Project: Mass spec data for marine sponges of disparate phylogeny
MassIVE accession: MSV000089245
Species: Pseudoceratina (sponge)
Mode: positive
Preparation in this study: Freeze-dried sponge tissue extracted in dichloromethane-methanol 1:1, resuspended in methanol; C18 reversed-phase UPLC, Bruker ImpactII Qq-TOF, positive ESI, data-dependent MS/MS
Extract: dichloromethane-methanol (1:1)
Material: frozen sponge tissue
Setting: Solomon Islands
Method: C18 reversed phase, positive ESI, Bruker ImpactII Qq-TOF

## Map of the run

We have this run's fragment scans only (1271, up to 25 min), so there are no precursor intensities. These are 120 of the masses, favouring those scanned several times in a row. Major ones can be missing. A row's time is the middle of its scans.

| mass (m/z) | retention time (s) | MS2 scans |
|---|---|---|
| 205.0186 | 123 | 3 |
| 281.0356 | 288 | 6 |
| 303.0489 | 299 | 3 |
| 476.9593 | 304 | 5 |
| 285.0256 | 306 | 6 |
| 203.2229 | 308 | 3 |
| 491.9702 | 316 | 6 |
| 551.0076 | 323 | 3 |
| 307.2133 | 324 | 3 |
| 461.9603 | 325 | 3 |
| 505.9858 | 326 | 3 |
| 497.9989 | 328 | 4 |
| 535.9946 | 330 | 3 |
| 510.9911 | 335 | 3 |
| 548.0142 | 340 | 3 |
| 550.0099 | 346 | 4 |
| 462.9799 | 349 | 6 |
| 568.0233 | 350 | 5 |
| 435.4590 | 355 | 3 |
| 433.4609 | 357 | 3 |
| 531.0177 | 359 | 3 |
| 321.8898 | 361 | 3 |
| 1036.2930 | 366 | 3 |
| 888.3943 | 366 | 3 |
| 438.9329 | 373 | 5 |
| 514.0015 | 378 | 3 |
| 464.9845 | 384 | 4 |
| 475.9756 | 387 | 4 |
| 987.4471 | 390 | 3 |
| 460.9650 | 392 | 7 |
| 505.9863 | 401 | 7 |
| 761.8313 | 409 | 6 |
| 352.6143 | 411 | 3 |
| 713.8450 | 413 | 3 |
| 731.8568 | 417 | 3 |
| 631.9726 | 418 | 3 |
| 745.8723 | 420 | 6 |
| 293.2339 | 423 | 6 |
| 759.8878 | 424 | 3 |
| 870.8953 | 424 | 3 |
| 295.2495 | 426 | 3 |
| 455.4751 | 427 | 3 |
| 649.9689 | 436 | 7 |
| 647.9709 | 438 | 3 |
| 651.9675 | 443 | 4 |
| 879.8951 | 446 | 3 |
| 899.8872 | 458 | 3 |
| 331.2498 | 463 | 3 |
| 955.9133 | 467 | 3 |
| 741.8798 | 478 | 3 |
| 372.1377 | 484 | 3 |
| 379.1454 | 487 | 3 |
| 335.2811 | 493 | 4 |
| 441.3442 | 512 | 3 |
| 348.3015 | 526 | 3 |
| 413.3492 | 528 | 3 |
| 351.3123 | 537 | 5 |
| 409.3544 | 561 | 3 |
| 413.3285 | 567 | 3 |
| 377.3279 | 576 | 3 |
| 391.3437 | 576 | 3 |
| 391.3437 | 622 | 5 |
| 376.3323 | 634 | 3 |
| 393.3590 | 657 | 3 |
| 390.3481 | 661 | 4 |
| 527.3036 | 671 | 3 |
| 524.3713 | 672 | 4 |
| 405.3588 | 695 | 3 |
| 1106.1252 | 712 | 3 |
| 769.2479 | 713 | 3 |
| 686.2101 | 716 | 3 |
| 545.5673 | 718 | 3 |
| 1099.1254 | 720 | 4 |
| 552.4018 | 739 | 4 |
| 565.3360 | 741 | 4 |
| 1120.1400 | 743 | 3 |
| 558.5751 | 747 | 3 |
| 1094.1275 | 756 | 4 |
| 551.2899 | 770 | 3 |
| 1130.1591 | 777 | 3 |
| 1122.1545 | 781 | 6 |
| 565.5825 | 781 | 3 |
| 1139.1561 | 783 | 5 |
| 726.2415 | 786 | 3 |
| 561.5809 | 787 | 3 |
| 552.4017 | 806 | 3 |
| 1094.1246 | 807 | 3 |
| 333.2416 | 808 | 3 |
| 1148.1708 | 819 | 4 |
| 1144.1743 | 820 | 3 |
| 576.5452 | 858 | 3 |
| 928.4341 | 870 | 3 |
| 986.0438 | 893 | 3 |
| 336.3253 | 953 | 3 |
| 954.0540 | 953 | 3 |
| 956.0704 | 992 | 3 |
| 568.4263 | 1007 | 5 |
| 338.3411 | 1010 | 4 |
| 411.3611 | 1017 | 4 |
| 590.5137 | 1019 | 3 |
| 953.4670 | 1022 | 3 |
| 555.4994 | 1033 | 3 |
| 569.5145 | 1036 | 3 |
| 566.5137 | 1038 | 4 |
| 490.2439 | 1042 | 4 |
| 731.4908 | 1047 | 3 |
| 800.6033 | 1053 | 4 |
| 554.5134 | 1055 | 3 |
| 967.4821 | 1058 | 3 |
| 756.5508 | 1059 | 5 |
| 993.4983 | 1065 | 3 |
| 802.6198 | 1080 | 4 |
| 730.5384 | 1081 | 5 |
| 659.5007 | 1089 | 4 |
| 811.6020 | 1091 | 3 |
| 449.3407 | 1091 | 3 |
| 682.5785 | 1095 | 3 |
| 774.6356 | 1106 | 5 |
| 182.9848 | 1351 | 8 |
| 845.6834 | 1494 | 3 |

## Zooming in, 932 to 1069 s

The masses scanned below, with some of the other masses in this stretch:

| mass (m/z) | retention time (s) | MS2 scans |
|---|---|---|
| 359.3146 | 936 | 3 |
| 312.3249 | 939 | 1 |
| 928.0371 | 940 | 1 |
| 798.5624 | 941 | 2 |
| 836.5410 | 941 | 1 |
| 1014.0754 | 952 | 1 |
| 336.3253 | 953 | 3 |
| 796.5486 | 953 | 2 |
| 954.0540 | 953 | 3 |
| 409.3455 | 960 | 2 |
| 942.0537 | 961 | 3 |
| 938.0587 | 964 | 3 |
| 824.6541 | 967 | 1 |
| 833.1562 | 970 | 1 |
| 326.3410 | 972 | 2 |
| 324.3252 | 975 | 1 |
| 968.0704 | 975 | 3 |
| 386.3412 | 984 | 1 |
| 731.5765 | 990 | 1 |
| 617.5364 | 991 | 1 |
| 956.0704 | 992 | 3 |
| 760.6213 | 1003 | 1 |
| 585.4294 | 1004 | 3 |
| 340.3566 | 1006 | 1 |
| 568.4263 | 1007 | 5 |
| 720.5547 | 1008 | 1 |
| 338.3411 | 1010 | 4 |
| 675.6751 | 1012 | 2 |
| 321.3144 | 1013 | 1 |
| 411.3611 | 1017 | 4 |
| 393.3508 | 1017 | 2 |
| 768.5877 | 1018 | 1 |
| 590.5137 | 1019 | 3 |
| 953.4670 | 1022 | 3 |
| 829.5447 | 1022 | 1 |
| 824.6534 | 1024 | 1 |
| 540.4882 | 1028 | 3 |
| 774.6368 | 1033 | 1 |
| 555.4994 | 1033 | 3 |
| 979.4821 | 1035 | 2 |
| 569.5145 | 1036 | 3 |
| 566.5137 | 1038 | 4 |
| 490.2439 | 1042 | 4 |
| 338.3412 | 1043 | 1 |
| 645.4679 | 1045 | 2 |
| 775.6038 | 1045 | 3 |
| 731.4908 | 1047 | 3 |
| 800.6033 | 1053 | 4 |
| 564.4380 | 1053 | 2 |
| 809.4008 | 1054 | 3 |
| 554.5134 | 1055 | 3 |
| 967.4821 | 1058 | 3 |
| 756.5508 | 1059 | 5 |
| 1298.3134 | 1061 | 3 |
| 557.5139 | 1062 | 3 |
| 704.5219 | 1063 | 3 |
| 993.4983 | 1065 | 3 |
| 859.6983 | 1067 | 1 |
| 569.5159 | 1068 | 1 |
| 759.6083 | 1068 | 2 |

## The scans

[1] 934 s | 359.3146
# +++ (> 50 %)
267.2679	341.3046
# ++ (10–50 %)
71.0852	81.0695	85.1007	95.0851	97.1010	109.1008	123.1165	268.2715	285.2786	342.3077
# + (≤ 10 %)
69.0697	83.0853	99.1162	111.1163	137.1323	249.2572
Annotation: The precursor loses H2O (water) to 341.3046. [M+H]+ of C21H42O4. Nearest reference: MG 18:0; the fit is partial. The spectrum gives chain length, not branching or attachment site.

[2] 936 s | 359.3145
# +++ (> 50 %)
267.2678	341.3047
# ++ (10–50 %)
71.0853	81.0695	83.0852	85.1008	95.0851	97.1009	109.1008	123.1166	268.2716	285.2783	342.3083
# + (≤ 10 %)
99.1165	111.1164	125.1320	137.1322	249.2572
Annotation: Fragments: 341.3047 C21H41O3+, 267.2678 C18H35O+, 109.1008 C8H13+, 95.0851 C7H11+. Tentative: MG 18:0 (C21H42O4, [M+H]+).

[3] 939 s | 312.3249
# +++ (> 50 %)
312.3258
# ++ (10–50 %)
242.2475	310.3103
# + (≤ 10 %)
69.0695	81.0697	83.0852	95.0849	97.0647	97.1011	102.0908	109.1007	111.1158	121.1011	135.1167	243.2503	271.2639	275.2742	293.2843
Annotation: The ion is C20H42NO+.

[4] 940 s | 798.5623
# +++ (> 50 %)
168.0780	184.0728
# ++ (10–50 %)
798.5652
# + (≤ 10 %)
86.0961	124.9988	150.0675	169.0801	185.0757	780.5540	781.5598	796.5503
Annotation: Fragments: 184.0728 C5H15NO4P+, 168.0780 C5H15NO3P+. Likely the lipid PC 36:4;O (C44H80NO9P, [M+H]+).

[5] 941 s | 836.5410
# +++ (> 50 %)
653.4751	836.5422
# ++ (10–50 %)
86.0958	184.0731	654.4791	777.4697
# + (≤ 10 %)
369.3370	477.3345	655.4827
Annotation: Mass differences fit C3H9N to 777.4697. Assigned product ions: 777.4697 C41H71NaO10P+, 369.3370 C23H45O3+, 86.0958 C5H12N+. C44H80NNaO10P+; most likely C44H80NO10P as [M+Na]+. No structure assigned.

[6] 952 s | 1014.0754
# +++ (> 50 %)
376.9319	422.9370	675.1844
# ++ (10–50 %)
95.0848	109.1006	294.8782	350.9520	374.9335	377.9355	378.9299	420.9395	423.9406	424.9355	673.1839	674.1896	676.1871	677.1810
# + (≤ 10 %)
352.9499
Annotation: Unassigned.

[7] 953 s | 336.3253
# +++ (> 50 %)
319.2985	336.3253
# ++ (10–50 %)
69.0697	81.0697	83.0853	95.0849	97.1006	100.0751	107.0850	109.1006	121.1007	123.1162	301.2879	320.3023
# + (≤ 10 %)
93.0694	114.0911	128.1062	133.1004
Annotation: Mass differences fit NH3 to 319.2985, H2O + NH3 to 301.2879. Assigned ions: 319.2985 C22H39O+, 109.1006 C8H13+, 95.0849 C7H11+, 81.0697 C6H9+. Tentatively the lipid FA 22:2 amide (C22H41NO, [M+H]+).

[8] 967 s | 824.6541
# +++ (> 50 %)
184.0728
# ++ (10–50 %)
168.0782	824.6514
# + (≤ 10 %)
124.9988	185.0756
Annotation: Fragment formulas: 184.0728 C5H15NO4P+, 168.0782 C5H15NO3P+. [M+H]+ of PC O-40:4, C48H90NO7P.

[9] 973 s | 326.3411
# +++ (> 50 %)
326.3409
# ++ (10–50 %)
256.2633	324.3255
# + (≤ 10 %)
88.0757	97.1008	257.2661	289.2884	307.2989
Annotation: Assigned product ions: 256.2633 C16H34NO+, 97.1008 C7H13+, 88.0757 C4H10NO+. C21H44NO+; most likely C21H43NO as [M+H]+. No structure assigned.

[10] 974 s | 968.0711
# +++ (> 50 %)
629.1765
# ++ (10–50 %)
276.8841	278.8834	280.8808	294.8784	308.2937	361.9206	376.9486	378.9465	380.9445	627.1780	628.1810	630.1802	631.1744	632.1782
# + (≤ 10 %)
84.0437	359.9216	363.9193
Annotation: No confident match or formula.

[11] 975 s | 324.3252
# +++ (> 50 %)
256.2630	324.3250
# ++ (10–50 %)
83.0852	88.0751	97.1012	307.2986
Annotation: Peaks explained: 307.2986 C21H39O+, 256.2630 C16H34NO+, 83.0852 C6H11+. The ion is C21H42NO+.
Possible structures for C21H41NO [M+H]+ (probability): 0.13 N-cyclopentylhexadecanamide, CCCCCCCCCCCCCCCC(=O)NC1CCCC1; 0.87 none of these

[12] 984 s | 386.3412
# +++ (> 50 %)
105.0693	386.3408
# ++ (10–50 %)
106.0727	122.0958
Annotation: Fragment formulas: 122.0958 C8H12N+, 105.0693 C8H9+. Tentatively the lipid FA 18:1 amide of phenethylamine (C26H43NO, [M+H]+).

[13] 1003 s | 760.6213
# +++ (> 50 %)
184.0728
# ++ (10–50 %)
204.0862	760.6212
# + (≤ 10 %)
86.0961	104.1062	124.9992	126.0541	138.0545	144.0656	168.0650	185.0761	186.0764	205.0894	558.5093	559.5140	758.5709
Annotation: Assigned product ions: 184.0728 C5H15NO4P+, 138.0545 C7H8NO2+. ether phosphatidylcholine; PC O-35:1; C43H86NO7P; [M+H]+.

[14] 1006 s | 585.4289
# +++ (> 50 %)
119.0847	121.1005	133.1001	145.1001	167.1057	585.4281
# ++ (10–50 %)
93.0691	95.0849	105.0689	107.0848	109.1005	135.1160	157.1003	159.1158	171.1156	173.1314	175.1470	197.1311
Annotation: Assigned product ions: 167.1057 C10H15O2+, 145.1001 C11H13+, 121.1005 C9H13+, 119.0847 C9H11+. Tentatively Antheraxanthin, CC(C=CC=C(C)C=CC1=C(C)CC(O)CC1(C)C)=CC=CC=C(C)C=CC=C(C)C=CC12OC1(C)CC(O)CC2(C)C (C40H56O3, [M+H]+). Class: Prenol lipids.
Possible structures for C40H56O3 [M+H]+ (probability): 0.51 Antheraxanthin, CC(C=CC=C(C)C=CC1=C(C)CC(O)CC1(C)C)=CC=CC=C(C)C=CC=C(C)C=CC12OC1(C)CC(O)CC2(C)C; 0.14 Flavoxanthin, CC(C=CC=C(C)C=CC1C(C)=CC(O)CC1(C)C)=CC=CC=C(C)C=CC=C(C)C1C=C2C(C)(C)CC(O)CC2(C)O1; 0.07 CC(C=CC=C(C)C=CC1C(C)=CC(O)CC1(C)C)=CC=CC=C(C)C=CC=C(C)C=CC1(O)C(C)=CC(O)CC1(C)C; 0.28 none of these

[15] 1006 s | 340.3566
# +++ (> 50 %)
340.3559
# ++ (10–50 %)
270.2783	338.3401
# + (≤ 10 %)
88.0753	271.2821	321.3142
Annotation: Assigned product ions: 270.2783 C17H36NO+, 88.0753 C4H10NO+. The ion is C22H46NO+. Class: Fatty Acyls.

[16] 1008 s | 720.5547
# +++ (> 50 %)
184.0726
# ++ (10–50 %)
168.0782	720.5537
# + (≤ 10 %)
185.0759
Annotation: Peaks explained: 184.0726 C5H15NO4P+, 168.0782 C5H15NO3P+. C39H79NO8P+; most likely C39H78NO8P as [M+H]+. No structure assigned. Class: Glycerophospholipids.

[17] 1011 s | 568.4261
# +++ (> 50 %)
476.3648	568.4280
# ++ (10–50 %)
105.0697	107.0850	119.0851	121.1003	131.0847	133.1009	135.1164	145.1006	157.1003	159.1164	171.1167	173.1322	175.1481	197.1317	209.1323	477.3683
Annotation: Small ions: 171.1167 C13H15+.

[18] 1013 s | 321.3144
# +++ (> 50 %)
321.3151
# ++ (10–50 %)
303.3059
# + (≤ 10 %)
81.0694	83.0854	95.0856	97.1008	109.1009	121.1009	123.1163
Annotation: Assigned ions: 303.3059 C22H39+, 97.1008 C7H13+, 95.0856 C7H11+, 81.0694 C6H9+. The ion is C22H41O+.

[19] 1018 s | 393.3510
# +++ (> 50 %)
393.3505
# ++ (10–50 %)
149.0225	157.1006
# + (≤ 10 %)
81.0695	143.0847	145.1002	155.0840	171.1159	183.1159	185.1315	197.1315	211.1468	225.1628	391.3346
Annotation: Fragments: 225.1628 C17H21+, 211.1468 C16H19+, 197.1315 C15H17+, 183.1159 C14H15+, 157.1006 C12H13+, 81.0695 C6H9+. The ion is C29H45+.
Possible structures for C29H44 [M+H]+ (probability): 0.20 CCC(CCC(C)C1CCC2C3=C(CCC21C)C1(C)CC=CC=C1C=C3)C(C)C; 0.80 none of these

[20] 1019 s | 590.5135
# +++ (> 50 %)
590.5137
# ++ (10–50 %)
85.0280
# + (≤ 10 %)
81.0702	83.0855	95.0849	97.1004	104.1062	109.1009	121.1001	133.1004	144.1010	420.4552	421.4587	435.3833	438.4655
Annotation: Formula candidates: C37H68NO4+, score 0.66. Assuming C37H68NO4+: peaks explained: 420.4552 C29H58N+, 109.1009 C8H13+, 95.0849 C7H11+, 85.0280 C4H5O2+.

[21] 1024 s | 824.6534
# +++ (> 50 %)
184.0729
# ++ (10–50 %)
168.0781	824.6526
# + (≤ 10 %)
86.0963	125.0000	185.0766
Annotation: Assigned product ions: 184.0729 C5H15NO4P+, 168.0781 C5H15NO3P+. Lipid: PC O-40:4 (C48H90NO7P, [M+H]+).

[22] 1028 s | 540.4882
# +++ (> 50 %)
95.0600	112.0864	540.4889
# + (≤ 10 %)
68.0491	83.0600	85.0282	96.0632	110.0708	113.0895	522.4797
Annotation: Fragments: 112.0864 C5H10N3+, 95.0600 C5H7N2+. The ion is C35H62N3O+. Class: Fatty Acyls.

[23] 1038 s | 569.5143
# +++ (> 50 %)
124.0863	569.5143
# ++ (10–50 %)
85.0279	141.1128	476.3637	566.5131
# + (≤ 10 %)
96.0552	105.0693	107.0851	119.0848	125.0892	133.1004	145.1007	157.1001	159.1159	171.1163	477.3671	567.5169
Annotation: Best ion formula, uncertain: C36H65N4O+. This scan alone may not settle the call.

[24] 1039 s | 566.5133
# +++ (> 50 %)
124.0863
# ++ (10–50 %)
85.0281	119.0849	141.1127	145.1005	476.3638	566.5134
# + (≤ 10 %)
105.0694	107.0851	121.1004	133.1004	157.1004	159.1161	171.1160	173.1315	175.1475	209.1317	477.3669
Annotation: Formula candidates: C35H68NO4+, score 0.50. Assuming C35H68NO4+: fragments: 119.0849 C9H11+, 85.0281 C4H5O2+.

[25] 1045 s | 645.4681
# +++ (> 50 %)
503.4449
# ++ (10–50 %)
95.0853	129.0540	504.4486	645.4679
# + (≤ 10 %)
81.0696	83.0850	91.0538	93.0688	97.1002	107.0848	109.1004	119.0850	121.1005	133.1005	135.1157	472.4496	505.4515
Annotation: Fragments: 133.1005 C10H13+, 129.0540 C6H9O3+, 121.1005 C9H13+, 109.1004 C8H13+, 95.0853 C7H11+, 81.0696 C6H9+. Best ion formula, uncertain: C37H66NaO7+.

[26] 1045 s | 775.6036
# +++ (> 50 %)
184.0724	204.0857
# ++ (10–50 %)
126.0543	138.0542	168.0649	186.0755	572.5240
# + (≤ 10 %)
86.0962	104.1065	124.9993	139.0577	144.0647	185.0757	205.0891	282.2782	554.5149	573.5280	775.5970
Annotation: Mass differences fit C8H13NO5 to 572.5240. Small ions: 104.1065 C5H14NO+.

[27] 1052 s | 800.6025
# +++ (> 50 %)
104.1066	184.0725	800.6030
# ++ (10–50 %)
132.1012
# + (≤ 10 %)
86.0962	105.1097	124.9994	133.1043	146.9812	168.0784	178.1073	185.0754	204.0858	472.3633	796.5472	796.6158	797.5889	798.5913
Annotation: Small ions: 104.1066 C5H14NO+, 86.0962 C5H12N+. Commonly read as 104.1066 (choline), though other structures fit.

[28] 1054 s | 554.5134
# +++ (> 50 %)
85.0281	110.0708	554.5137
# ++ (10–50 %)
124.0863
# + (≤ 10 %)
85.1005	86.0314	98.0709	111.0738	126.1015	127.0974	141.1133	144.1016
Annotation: Best ion formula, uncertain: C34H68NO4+. Class: Fatty Acyls.

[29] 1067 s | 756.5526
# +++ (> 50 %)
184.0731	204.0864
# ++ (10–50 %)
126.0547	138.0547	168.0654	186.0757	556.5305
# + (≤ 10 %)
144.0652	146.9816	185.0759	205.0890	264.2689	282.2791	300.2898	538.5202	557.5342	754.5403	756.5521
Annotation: Best ion formula, uncertain: C42H79NO8P+. This scan alone may not settle the call.

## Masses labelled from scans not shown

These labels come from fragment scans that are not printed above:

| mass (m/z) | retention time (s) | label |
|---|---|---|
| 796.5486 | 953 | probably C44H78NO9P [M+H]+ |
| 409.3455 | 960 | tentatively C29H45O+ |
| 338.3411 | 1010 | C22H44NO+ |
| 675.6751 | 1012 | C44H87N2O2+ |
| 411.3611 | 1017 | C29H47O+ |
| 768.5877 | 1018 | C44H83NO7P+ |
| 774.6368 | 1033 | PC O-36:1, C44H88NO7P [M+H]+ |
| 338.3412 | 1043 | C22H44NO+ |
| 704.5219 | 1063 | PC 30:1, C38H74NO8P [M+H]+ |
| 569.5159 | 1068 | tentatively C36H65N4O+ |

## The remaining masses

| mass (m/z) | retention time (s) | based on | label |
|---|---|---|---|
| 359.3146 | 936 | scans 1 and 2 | tentatively MG 18:0 or an isomer, C21H42O4 [M+H]+ |
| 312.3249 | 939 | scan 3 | probably C20H42NO+ |
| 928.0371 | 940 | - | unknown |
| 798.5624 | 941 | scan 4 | likely PC 36:4;O, C44H80NO9P [M+H]+ |
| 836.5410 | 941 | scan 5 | probably C44H80NO10P [M+Na]+ |
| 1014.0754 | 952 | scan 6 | unknown |
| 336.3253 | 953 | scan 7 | tentatively FA 22:2 amide, C22H41NO [M+H]+, usually a lab contaminant |
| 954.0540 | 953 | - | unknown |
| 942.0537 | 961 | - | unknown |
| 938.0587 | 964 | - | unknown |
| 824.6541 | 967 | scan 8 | PC O-40:4, C48H90NO7P [M+H]+ |
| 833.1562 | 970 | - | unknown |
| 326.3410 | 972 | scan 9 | probably C21H43NO [M+H]+ |
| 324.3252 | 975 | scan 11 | C21H42NO+ |
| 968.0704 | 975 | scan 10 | unknown |
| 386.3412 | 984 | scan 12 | tentatively FA 18:1 amide of phenethylamine, C26H43NO [M+H]+ |
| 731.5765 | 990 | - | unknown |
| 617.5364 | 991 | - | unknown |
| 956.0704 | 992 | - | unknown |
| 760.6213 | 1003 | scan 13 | PC O-35:1, C43H86NO7P [M+H]+ |
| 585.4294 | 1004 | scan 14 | tentatively Antheraxanthin, C40H56O3 [M+H]+ |
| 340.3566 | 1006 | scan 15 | C22H46NO+ |
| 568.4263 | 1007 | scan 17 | unknown |
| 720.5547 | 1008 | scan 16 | probably C39H78NO8P [M+H]+ |
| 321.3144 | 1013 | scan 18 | C22H41O+ |
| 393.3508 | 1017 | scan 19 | C29H45+ |
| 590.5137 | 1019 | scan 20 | unknown |
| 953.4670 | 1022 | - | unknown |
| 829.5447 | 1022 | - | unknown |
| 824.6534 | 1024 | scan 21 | PC O-40:4, C48H90NO7P [M+H]+ |
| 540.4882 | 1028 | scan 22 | C35H62N3O+ |
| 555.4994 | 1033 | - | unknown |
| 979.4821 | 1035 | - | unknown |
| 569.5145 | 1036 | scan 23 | tentatively C36H65N4O+ |
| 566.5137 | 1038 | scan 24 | unknown |
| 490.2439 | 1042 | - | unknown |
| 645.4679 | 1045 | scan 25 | tentatively C37H66NaO7+ |
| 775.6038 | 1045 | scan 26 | unknown |
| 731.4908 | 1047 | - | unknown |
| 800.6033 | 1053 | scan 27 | unknown |
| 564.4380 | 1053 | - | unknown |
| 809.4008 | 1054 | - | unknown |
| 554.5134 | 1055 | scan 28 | tentatively C34H68NO4+ |
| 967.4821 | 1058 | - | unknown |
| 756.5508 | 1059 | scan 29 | tentatively C42H79NO8P+ |
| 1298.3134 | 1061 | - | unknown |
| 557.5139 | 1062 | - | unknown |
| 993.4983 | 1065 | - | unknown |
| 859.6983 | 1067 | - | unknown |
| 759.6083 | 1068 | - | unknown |